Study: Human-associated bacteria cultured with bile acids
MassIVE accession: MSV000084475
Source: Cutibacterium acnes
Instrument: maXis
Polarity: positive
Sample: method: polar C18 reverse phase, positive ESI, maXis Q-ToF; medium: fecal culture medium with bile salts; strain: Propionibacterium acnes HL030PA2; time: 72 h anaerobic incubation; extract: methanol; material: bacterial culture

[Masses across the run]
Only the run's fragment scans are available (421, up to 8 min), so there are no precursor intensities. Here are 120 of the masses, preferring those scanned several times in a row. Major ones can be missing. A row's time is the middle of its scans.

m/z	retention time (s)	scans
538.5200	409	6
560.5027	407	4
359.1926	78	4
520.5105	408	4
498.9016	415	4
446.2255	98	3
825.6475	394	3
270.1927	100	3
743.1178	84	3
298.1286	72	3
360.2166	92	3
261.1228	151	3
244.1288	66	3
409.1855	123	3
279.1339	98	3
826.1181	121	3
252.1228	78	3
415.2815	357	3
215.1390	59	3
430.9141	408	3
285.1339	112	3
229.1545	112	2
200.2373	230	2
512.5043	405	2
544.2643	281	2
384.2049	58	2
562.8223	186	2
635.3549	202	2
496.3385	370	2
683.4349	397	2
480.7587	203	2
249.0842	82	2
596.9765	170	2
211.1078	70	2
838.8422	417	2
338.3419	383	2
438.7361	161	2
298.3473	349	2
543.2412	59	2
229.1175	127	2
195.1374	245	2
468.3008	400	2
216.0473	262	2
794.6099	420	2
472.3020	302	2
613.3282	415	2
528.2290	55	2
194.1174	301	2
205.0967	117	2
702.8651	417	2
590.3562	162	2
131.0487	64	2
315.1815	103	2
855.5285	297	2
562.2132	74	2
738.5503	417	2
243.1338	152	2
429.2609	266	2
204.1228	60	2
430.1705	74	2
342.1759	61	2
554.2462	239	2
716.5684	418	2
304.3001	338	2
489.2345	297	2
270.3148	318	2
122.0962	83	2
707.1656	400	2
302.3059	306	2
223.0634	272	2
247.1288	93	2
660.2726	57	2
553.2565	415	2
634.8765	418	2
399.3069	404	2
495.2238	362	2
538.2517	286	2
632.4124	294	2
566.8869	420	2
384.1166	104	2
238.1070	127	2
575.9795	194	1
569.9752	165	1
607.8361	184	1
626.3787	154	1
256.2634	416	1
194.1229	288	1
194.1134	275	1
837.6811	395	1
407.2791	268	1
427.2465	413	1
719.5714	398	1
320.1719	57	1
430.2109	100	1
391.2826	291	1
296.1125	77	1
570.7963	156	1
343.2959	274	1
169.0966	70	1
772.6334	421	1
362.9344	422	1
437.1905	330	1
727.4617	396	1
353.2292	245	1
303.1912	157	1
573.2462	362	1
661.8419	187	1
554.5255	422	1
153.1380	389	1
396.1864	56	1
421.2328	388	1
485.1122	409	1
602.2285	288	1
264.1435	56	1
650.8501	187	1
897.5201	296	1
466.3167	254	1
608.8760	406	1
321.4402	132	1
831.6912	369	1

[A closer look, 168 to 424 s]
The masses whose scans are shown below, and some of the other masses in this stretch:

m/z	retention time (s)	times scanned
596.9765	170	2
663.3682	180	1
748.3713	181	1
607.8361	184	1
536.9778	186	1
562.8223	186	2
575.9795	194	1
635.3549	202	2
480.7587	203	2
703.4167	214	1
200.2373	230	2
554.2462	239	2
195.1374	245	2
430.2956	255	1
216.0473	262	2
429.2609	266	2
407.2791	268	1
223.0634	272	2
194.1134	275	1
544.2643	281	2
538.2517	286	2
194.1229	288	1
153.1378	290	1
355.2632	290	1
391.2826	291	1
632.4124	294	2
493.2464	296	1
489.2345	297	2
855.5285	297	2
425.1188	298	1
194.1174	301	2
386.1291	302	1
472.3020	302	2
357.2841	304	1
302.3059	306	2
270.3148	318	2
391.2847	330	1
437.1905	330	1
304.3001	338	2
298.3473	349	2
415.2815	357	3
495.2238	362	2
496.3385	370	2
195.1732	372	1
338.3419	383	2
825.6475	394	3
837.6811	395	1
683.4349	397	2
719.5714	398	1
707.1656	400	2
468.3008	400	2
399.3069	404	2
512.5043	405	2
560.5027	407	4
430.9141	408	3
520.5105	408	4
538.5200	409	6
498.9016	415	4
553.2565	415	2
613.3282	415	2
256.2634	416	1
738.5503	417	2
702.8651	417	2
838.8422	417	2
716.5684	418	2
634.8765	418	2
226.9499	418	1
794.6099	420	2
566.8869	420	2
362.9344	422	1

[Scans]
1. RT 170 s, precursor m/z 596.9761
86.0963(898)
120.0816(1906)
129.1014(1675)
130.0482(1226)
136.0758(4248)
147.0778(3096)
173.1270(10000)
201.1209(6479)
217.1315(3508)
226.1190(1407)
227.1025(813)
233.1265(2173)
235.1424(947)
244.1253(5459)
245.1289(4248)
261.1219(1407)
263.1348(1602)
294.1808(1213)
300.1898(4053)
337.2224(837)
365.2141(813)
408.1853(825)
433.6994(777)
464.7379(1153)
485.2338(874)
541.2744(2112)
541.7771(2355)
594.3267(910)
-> Low-mass fragments fit 136.0758 C8H10NO+, 86.0963 C5H12N+.

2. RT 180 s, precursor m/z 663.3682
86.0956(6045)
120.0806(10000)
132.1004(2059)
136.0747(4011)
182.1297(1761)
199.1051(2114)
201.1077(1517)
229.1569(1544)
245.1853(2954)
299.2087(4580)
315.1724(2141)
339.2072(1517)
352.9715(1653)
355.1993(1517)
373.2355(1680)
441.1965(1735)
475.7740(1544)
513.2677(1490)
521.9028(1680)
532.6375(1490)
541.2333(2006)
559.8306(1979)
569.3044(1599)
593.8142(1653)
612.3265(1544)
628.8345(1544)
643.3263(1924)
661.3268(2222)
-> Low-mass fragments fit 120.0806 C8H10N+, 86.0956 C5H12N+.

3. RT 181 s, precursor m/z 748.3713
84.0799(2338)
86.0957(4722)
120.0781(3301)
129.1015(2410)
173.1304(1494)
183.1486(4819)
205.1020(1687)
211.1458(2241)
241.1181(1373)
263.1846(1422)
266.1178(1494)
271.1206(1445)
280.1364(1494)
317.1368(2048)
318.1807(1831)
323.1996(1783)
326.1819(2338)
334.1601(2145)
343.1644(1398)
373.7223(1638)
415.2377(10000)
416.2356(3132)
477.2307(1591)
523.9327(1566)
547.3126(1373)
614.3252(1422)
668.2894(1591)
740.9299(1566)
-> Best ion formula, uncertain: C35H54N7O9S+. A better scan would help confirm this.
Peak assignments:
  m/z 84.0799 C5H10N+
  m/z 86.0957 C5H12N+
  m/z 129.1015 C6H13N2O+
  m/z 183.1486 C10H19N2O+
  m/z 318.1807 C17H24N3O3+
  m/z 326.1819 C14H24N5O4+
Ranked candidates for C35H53N7O9S [M+H]+:
  CSCCC(NC(=O)C(NC(=O)C(N)C(C)O)C(C)O)C(=O)N1CCCC1C(=O)NC(CC(C)C)C(=O)NC(Cc1c[nH]c2ccccc12)C(=O)O 0.16
  none of these 0.84

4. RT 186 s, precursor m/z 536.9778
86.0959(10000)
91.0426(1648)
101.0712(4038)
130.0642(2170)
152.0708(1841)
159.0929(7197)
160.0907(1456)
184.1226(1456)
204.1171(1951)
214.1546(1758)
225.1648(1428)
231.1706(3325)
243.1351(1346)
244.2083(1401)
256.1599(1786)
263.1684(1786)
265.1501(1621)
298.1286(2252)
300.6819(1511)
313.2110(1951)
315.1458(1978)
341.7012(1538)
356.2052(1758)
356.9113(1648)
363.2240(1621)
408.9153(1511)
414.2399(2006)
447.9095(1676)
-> Low-mass fragments fit 152.0708 C8H10NO2+, 130.0642 C9H8N+, 101.0712 C4H9N2O+, 86.0959 C5H12N+.

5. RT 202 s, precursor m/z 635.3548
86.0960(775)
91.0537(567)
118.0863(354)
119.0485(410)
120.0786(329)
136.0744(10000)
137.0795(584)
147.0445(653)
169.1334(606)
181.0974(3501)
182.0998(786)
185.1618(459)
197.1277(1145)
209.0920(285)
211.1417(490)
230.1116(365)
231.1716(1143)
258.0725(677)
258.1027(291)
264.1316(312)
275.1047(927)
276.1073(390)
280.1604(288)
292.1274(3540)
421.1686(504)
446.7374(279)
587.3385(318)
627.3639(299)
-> Low-mass fragments fit 169.1334 C9H17N2O+, 91.0537 C7H7+, 86.0960 C5H12N+.

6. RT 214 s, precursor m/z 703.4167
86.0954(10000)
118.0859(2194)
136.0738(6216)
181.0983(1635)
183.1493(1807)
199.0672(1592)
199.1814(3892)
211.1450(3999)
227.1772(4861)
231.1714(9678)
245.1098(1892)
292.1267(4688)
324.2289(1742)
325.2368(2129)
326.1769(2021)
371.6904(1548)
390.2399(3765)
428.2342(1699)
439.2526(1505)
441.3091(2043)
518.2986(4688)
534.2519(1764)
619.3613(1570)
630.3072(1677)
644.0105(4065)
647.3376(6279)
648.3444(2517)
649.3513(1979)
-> Low-mass fragments fit 118.0859 C5H12NO2+, 86.0954 C5H12N+.

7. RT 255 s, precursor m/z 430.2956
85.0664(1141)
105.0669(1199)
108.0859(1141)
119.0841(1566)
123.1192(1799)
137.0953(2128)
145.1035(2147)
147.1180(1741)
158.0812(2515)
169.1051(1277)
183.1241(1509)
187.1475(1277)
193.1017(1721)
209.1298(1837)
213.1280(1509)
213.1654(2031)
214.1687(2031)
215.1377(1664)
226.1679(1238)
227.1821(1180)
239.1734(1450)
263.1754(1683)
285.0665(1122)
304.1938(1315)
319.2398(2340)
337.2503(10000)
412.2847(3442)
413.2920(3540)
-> The ion is C26H40NO4+.

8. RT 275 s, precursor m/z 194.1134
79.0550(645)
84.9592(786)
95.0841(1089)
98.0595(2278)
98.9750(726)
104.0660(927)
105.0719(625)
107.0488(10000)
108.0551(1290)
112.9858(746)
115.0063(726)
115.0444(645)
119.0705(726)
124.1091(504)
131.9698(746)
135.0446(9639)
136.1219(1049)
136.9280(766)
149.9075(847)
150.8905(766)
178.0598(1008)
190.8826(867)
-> Low-mass fragments fit 119.0705 C5H11O3+.

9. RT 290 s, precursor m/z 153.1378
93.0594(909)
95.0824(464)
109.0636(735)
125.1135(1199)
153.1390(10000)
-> Best ion formula, uncertain: C9H17N2+. A better scan would help confirm this.

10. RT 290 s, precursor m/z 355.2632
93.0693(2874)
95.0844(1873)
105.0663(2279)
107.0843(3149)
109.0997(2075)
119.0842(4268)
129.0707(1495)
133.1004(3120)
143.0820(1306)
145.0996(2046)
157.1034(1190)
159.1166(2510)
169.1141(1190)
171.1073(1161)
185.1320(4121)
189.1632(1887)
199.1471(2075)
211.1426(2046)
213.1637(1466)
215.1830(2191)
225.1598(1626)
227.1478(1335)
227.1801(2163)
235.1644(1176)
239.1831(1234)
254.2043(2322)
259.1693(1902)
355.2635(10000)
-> The ion is C24H35O2+.

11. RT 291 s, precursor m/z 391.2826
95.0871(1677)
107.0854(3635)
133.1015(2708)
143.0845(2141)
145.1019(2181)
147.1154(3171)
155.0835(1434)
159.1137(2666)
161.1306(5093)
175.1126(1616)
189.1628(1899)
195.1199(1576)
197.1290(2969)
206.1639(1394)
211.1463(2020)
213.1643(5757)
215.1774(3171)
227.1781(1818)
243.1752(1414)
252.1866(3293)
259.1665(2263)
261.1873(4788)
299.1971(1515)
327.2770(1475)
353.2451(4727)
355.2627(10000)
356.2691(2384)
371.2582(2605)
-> Ion C24H39O4+, likely [M+H]+ of C24H38O4; structure open.

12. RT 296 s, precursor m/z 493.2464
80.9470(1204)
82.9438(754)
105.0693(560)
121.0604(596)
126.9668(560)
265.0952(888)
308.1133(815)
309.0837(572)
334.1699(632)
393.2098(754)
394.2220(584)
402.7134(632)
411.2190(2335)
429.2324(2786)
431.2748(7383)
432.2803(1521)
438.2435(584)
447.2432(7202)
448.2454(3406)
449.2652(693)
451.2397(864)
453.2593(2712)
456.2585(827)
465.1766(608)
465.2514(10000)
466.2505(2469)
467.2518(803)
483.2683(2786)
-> Best ion formula, uncertain: C27H33N4O5+. A better scan would help confirm this.

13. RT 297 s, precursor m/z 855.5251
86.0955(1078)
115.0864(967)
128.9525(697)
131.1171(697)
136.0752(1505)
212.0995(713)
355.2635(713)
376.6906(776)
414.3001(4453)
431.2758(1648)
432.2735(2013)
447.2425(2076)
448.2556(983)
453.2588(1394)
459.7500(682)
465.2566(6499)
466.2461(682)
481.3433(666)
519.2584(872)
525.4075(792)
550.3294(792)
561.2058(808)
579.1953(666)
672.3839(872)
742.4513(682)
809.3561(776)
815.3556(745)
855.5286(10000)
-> Low-mass fragments fit 136.0752 C8H10NO+, 115.0864 C5H11N2O+, 86.0955 C5H12N+.

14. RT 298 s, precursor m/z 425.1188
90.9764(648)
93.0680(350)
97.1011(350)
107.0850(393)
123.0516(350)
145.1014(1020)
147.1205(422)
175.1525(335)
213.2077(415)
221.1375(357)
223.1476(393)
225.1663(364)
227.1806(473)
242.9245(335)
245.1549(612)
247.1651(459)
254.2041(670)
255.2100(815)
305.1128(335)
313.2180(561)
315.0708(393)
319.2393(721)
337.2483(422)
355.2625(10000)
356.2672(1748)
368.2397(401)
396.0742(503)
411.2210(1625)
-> Best ion formula, uncertain: C21H22NaO8+. A better scan would help confirm this. Some main peaks are unassigned, so the spectrum may be mixed.

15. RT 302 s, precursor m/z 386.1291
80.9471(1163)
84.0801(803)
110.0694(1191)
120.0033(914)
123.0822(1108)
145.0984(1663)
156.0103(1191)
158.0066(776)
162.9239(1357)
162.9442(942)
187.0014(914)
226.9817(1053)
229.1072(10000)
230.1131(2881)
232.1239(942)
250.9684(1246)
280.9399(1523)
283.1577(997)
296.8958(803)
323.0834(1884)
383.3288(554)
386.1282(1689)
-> Best ion formula, uncertain: C18H20N5O3S+. A better scan would help confirm this.

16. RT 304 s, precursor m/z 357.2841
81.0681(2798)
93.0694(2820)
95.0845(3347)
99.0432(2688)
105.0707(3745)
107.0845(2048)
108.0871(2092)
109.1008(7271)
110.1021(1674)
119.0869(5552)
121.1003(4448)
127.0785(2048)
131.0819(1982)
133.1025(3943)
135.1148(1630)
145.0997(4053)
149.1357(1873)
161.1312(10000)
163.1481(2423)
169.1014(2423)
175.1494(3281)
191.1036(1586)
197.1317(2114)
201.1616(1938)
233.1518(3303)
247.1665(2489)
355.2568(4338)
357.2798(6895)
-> Low-mass fragments fit 121.1003 C9H13+, 109.1008 C8H13+, 107.0845 C8H11+, 95.0845 C7H11+, 93.0694 C7H9+.

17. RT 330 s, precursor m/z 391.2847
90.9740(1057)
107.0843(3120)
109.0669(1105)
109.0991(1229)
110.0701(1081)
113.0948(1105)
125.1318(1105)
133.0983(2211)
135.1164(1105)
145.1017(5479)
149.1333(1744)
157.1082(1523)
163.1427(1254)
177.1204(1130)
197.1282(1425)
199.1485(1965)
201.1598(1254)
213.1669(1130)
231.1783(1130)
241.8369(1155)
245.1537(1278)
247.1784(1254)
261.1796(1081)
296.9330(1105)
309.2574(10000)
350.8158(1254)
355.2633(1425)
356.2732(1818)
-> The ion is C24H39O4+.

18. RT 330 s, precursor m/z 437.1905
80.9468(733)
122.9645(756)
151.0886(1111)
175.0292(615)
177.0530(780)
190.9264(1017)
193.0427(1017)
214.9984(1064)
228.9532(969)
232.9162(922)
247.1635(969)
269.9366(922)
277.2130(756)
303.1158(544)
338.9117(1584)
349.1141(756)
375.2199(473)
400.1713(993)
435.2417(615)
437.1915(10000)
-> Best ion formula, uncertain: C24H30NaO6+. A better scan would help confirm this.

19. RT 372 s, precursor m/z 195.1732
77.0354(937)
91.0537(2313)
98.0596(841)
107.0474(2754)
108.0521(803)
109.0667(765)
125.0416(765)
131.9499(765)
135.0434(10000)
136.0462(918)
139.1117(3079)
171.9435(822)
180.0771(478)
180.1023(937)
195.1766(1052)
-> The ion is C13H23O+. A better scan would help confirm this. Some main peaks are unassigned, so the spectrum may be mixed.

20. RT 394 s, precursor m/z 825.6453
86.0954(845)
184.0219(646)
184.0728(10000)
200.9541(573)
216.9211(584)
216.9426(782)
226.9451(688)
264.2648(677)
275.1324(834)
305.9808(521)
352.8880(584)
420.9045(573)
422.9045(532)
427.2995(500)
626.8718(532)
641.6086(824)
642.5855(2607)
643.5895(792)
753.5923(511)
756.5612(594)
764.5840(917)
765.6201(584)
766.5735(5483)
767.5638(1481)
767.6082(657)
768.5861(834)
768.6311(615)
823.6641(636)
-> Best ion formula, uncertain: C45H91N2NaO7P+. A better scan would help confirm this.
Peak assignments:
  m/z 86.0954 C5H12N+
  m/z 264.2648 C16H35NNa+
  m/z 765.6201 C43H87N2NaO5P+ (loss of C2H4O2)
  m/z 766.5735 C42H82NNaO7P+ (loss of C3H9N)
  m/z 767.5638 C41H81N2NaO7P+ (loss of C4H10)
  m/z 768.5861 C42H84NNaO7P+ (loss of C3H7N)

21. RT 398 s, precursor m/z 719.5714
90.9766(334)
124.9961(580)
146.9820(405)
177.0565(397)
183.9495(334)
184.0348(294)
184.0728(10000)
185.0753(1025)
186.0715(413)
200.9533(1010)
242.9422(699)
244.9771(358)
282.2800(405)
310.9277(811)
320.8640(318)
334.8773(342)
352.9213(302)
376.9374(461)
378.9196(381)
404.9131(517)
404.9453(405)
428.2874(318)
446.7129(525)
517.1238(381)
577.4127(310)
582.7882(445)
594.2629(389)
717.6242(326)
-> Best ion formula, uncertain: C39H80N2O7P+.
Peak assignments:
  m/z 184.0728 C5H15NO4P+

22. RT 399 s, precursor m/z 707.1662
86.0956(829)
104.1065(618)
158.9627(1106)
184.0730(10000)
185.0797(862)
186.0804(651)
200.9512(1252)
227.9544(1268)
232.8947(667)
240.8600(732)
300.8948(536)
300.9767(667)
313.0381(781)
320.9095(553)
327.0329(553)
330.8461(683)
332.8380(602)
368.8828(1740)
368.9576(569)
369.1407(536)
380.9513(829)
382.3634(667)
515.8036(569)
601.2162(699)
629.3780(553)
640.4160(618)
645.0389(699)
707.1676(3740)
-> Low-mass fragments fit 104.1065 C5H14NO+, 86.0956 C5H12N+.

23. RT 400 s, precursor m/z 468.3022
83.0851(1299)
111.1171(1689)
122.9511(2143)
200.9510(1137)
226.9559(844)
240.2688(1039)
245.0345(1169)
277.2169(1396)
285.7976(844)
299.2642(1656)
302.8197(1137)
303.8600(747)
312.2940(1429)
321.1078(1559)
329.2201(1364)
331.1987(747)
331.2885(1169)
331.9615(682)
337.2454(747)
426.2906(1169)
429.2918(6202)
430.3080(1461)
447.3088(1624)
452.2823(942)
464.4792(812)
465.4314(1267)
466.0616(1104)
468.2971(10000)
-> Precursor loses C2H2O to 426.2906. Low-mass fragments fit 111.1171 C8H15+, 83.0851 C6H11+.

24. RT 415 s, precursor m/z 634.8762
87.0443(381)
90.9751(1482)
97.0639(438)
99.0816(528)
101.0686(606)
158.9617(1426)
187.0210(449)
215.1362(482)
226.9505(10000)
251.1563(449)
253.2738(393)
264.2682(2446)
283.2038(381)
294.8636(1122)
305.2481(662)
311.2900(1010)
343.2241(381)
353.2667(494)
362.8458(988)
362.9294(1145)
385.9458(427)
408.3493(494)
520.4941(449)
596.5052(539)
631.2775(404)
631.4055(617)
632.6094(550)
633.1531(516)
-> Likely salt cluster ion. A better scan would help confirm this.

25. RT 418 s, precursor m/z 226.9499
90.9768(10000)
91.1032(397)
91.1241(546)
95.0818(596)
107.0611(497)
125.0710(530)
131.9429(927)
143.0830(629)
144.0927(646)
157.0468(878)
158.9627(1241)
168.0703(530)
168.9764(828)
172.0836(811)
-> Likely salt cluster ion. A better scan would help confirm this.

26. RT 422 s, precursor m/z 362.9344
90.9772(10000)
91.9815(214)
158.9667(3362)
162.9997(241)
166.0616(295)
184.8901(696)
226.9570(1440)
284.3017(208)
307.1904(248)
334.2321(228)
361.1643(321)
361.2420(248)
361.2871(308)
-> Reads as salt cluster ion (C2H9O10SNa6+).

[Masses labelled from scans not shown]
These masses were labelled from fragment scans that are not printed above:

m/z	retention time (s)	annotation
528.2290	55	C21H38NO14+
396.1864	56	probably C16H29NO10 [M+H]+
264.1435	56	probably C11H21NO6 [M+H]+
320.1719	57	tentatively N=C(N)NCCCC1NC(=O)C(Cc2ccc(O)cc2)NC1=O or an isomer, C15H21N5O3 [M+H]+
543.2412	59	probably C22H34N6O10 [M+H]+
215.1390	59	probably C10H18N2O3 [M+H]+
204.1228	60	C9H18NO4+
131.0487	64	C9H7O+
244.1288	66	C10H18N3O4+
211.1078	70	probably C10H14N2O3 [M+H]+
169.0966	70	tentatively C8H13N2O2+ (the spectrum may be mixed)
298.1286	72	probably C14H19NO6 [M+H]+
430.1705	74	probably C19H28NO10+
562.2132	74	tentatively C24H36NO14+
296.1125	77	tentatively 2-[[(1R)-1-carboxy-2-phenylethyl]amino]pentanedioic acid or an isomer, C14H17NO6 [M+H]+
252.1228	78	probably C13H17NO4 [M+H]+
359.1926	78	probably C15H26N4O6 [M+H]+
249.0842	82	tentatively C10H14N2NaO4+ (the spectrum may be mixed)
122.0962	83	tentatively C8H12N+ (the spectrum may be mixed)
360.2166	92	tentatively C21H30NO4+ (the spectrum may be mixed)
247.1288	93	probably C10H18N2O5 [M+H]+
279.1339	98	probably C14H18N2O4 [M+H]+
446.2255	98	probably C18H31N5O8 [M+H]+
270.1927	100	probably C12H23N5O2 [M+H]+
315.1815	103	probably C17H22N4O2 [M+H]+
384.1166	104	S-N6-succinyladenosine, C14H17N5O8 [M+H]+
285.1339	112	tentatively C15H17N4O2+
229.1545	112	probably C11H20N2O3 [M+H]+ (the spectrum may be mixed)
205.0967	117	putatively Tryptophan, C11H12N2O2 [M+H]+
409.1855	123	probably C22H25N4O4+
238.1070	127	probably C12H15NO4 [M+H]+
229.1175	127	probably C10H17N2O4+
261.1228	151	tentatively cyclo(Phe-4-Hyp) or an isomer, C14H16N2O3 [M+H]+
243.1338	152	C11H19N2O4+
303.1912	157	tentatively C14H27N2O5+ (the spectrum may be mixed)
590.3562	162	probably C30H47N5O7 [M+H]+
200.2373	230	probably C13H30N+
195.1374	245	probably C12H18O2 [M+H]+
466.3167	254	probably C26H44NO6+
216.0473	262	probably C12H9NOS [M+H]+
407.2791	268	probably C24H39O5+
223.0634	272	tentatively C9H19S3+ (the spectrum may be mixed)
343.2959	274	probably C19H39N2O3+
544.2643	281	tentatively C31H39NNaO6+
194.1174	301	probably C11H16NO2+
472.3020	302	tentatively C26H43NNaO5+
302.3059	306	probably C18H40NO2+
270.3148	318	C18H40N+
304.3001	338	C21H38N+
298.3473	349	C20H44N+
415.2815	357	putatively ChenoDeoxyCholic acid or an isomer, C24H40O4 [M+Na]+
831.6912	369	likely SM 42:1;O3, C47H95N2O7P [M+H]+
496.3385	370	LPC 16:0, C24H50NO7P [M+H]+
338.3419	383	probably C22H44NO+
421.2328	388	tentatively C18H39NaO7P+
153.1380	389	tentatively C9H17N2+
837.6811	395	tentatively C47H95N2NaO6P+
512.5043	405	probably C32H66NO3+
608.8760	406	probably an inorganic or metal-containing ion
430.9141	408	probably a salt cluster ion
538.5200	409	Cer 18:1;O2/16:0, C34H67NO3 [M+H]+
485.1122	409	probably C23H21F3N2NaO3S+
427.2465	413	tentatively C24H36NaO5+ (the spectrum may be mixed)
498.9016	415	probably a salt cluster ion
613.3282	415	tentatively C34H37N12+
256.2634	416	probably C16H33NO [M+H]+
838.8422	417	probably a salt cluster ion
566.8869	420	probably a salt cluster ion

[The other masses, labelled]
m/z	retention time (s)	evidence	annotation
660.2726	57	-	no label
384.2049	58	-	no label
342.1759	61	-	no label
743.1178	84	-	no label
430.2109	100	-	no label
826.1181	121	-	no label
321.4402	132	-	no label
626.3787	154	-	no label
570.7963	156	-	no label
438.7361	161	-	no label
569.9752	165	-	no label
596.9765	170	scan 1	no label
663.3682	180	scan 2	no label
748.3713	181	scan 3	tentatively C35H54N7O9S+
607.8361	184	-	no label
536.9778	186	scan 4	no label
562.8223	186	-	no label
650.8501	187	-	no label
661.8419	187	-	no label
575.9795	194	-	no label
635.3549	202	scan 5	no label
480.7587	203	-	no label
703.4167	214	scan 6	no label
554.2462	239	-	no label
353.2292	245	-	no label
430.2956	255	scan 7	probably C26H40NO4+
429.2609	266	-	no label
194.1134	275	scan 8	no label
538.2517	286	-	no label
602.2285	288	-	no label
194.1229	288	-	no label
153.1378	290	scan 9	tentatively C9H17N2+
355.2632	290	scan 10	probably C24H35O2+
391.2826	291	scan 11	probably C24H38O4 [M+H]+
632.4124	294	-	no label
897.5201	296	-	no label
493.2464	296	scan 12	tentatively C27H33N4O5+
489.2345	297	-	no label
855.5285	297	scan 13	no label
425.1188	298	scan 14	tentatively C21H22NaO8+ (the spectrum may be mixed)
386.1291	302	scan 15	tentatively C18H20N5O3S+
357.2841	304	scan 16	no label
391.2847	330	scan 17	probably C24H39O4+
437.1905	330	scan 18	tentatively C24H30NaO6+
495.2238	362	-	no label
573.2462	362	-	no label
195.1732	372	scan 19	probably C13H23O+ (the spectrum may be mixed)
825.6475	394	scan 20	tentatively C45H91N2NaO7P+
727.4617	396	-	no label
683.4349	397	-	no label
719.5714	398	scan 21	tentatively C39H80N2O7P+
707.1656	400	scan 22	no label
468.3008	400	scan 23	no label
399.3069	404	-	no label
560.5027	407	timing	probably [M+Na]+ of the molecule that gives 538.5200 (Cer 18:1;O2/16:0)
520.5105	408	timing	probably [M+H-H2O]+ of the molecule that gives 538.5200 (Cer 18:1;O2/16:0)
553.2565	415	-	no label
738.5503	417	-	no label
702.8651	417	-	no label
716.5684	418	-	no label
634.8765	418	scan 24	probably a salt cluster ion
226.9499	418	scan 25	probably a salt cluster ion
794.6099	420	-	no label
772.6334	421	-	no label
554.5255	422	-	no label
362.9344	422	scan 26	probably a salt cluster ion

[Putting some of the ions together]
- At 409 s, 3 masses probably come from one molecule, Cer 18:1;O2/16:0 (C34H67NO3): 538.5200 [M+H]+, 560.5027 [M+Na]+ and 520.5105 [M+H-H2O]+.